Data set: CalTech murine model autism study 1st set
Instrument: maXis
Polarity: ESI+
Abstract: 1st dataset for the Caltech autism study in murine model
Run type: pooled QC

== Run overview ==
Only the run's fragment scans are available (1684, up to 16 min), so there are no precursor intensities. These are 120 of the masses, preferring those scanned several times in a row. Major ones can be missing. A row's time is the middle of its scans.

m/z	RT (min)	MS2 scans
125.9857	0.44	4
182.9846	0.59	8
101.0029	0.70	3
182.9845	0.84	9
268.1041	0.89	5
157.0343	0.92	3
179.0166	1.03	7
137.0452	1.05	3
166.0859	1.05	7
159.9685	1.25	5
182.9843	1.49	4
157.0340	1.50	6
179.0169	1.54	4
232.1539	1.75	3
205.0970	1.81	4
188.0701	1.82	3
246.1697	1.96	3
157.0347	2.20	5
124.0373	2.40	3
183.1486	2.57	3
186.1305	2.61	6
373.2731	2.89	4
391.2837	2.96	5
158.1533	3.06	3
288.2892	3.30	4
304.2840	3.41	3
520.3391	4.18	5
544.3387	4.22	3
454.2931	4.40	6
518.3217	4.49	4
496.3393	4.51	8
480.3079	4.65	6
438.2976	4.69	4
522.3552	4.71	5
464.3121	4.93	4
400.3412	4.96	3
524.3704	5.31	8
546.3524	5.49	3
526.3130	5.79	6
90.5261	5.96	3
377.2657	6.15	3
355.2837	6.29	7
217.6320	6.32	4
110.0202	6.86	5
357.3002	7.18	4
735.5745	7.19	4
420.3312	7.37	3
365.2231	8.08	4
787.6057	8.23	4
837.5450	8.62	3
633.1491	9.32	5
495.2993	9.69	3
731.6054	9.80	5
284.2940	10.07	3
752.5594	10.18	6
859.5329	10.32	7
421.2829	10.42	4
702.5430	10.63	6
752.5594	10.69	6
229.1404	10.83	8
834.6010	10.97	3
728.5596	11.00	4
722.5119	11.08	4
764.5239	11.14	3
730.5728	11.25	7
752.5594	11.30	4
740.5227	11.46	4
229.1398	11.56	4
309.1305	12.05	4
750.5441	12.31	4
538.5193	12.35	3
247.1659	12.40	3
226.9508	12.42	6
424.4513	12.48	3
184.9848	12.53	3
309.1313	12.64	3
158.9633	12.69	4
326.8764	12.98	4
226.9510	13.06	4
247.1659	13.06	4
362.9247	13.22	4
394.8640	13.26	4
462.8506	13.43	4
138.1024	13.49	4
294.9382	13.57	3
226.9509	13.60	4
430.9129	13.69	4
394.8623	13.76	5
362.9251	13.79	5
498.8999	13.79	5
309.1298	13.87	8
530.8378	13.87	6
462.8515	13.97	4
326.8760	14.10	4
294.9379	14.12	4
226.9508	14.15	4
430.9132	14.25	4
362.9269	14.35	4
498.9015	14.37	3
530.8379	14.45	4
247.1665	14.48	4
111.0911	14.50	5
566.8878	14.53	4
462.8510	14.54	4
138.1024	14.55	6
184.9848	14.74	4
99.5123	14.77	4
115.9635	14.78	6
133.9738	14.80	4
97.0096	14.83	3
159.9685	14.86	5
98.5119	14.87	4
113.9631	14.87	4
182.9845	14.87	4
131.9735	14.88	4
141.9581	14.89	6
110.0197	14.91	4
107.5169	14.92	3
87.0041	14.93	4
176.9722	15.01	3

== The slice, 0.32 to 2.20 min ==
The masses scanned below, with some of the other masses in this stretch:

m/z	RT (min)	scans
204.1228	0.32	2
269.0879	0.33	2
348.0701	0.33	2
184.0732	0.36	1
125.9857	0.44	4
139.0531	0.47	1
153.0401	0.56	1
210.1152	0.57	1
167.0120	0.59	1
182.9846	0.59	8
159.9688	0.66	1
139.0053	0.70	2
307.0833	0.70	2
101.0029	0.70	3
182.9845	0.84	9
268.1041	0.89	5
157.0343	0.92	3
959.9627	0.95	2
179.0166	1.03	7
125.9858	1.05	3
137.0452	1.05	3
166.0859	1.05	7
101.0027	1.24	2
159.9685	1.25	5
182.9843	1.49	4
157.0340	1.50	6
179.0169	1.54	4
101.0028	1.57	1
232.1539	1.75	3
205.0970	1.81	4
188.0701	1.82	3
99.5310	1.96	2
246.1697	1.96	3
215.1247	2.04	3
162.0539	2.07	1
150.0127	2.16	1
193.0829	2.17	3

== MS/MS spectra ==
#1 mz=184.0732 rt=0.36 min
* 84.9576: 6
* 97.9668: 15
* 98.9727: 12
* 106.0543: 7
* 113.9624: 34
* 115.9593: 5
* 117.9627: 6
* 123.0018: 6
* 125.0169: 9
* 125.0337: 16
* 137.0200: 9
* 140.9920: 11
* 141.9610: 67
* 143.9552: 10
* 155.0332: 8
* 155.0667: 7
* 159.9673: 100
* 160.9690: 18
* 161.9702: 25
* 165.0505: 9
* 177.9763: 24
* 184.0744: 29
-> Composition C5H15NO4P+; not identified further. This scan alone may not settle the call. Some main peaks are unassigned, so the spectrum may be mixed.

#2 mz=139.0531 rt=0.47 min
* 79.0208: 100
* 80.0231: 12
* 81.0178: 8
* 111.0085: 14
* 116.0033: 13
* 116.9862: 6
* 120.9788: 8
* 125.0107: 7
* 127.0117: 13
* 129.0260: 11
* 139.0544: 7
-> Likely formula C3H10N2O2S ([M+H]+, ion C3H11N2O2S+). This scan alone may not settle the call. Estimated probability 0.82.
Annotated peaks: 79.0208 C2H7OS+ (loss of CH4N2O); 139.0544 C3H11N2O2S+ (precursor)

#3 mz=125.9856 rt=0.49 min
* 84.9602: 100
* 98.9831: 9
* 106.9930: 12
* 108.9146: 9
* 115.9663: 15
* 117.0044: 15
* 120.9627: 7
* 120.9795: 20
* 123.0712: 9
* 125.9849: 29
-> Likely calcium adduct ion: CaC3H4NO2+. This scan alone may not settle the call. Estimated probability 0.87.

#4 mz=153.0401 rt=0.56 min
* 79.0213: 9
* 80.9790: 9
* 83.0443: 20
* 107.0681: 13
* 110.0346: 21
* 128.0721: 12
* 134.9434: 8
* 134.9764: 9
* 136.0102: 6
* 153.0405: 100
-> Tentatively Oxypurinol, O=c1nc2[nH][nH]cc-2c(=O)[nH]1 (C5H4N4O2, [M+H]+).

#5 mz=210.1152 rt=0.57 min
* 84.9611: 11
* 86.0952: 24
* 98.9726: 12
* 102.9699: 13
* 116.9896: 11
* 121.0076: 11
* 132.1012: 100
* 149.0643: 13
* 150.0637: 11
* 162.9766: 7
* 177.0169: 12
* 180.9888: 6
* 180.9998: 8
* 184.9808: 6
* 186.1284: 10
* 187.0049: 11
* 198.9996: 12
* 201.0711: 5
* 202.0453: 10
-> Best ion formula, uncertain: C8H20NO3S+. Estimated probability 0.64.
Annotated peaks: 86.0952 C5H12N+ (loss of C3H8O3S); 132.1012 C6H14NO2+ (loss of C2H6OS)

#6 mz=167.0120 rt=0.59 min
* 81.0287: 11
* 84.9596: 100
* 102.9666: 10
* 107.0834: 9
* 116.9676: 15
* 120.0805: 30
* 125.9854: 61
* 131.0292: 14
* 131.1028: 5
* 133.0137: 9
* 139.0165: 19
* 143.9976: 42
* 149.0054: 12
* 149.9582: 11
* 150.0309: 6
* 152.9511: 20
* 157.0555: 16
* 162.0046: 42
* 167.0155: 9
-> Reads as inorganic or metal-containing ion. Estimated probability 0.80.

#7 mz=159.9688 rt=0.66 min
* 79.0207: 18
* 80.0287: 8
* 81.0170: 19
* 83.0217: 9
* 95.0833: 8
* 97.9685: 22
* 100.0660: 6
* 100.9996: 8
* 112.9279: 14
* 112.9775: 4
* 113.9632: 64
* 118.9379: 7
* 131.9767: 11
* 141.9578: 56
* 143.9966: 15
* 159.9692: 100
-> Best ion formula, uncertain: C4H2NO4S+. This scan alone may not settle the call. Estimated probability 0.63.
Annotated peaks: 97.9685 C3NOS+ (loss of CH2O3); 113.9632 C3NO2S+ (loss of CH2O2); 141.9578 C4NO3S+ (loss of H2O); 159.9692 C4H2NO4S+ (precursor)

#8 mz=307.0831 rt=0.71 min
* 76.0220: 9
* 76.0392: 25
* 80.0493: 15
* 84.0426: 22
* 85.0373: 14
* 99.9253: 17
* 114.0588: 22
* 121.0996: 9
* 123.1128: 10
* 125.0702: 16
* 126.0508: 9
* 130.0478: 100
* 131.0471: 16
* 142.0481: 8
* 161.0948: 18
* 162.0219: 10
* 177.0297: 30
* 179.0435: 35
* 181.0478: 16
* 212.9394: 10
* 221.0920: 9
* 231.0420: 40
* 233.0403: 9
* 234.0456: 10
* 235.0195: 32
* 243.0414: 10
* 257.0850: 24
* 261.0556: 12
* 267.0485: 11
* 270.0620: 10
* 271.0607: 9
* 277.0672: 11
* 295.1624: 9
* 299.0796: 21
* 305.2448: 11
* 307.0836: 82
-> Fragments with one fitting formula: 80.0493 C5H6N+, 76.0392 C2H6NO2+.

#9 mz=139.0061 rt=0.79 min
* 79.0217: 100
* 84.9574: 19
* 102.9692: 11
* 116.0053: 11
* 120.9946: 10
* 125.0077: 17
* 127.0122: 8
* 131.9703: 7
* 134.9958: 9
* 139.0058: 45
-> Best ion formula, uncertain: C3H7O4S+. This scan alone may not settle the call. Estimated probability 0.71.
Annotated peaks: 120.9946 C3H5O3S+ (loss of H2O); 139.0058 C3H7O4S+ (precursor)

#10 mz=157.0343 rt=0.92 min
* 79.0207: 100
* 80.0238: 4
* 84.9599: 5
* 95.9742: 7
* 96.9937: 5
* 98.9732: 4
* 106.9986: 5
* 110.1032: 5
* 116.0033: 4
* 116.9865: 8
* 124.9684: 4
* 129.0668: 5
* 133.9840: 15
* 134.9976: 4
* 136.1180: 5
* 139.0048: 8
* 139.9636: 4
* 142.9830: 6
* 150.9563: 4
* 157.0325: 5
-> Composition C4H13O2S2+; not identified further. This scan alone may not settle the call. Estimated probability 0.94.
Annotated peaks: 79.0207 C2H7OS+ (loss of C2H6OS); 106.9986 C3H7S2+

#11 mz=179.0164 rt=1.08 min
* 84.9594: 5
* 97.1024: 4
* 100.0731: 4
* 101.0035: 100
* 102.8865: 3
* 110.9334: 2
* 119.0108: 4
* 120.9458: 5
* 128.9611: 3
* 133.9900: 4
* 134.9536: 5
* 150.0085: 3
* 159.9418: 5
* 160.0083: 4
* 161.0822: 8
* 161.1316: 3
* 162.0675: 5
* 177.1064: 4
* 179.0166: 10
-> Best ion formula, uncertain: C4H12NaO2S2+. This ion alone may not settle the call. Estimated probability 0.79.
Annotated peaks: 101.0035 C2H6NaOS+ (loss of C2H6OS); 134.9536 CH4NaO2S2+ (loss of C3H8); 179.0166 C4H12NaO2S2+ (precursor)

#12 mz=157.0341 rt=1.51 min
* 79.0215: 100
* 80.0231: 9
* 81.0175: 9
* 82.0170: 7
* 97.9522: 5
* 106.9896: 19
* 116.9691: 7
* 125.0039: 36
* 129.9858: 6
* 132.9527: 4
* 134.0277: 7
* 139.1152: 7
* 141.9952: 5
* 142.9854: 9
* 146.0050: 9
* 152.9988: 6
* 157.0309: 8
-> Composition C4H13O2S2+; not identified further. This scan alone may not settle the call. Estimated probability 0.96.
Annotated peaks: 79.0215 C2H7OS+ (loss of C2H6OS)

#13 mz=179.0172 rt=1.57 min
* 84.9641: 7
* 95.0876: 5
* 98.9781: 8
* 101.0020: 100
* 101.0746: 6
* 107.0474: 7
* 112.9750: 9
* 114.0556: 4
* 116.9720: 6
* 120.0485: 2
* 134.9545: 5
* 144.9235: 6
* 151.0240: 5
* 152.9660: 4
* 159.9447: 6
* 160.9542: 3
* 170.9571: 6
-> Best ion formula, uncertain: C4H12NaO2S2+. This scan alone may not settle the call. Estimated probability 0.72.
Annotated peaks: 101.0020 C2H6NaOS+ (loss of C2H6OS); 134.9545 CH4NaO2S2+ (loss of C3H8)

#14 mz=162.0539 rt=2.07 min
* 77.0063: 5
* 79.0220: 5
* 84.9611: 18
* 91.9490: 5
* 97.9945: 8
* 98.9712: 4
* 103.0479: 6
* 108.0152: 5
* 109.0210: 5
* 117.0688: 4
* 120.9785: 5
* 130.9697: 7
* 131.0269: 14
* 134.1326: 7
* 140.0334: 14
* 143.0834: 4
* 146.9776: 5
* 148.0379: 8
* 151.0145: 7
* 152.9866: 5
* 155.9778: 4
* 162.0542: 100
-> Best ion formula, uncertain: C9H8NO2+. This scan alone may not settle the call.

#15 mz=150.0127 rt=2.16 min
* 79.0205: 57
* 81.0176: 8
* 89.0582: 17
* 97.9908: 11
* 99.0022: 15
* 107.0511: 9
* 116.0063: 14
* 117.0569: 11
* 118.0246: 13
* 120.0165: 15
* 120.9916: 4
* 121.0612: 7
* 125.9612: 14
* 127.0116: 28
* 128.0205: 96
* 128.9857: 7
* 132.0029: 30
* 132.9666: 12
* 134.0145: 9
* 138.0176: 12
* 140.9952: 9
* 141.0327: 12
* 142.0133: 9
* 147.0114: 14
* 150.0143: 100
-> Precursor loses H2O to 132.0029.

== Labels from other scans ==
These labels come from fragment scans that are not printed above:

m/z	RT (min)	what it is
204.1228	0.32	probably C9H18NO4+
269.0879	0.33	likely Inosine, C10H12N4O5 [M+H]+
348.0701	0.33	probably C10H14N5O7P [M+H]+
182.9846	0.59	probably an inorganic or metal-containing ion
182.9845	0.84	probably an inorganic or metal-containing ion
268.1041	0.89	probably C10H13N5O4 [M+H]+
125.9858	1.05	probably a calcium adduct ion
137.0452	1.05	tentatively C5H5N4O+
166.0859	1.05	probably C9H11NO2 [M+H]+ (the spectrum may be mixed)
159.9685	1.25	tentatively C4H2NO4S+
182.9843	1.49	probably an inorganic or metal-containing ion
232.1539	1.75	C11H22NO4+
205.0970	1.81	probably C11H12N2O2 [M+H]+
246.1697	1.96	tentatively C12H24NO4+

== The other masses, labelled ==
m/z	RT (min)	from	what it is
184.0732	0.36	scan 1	probably C5H15NO4P+ (the spectrum may be mixed)
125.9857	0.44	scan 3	probably a calcium adduct ion
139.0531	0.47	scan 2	probably C3H10N2O2S [M+H]+
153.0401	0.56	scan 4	tentatively Oxypurinol, C5H4N4O2 [M+H]+
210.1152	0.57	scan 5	tentatively C8H20NO3S+
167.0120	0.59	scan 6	probably an inorganic or metal-containing ion
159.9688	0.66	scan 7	tentatively C4H2NO4S+
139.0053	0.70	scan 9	tentatively C3H7O4S+
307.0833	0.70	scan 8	unlabelled
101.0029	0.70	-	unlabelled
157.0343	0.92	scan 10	probably C4H13O2S2+
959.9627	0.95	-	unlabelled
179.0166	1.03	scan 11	tentatively C4H12NaO2S2+
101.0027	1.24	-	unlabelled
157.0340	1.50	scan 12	probably C4H13O2S2+
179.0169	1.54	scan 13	tentatively C4H12NaO2S2+
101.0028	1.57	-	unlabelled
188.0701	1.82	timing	probably [M+H-NH3]+ of the molecule that gives 205.0970 (C11H12N2O2)
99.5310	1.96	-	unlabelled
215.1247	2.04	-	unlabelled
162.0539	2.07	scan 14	tentatively C9H8NO2+
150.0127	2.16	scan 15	unlabelled
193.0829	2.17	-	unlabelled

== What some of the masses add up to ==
- At 1.81 min, 2 masses probably come from one molecule, C11H12N2O2: 205.0970 [M+H]+ and 188.0701 [M+H-NH3]+.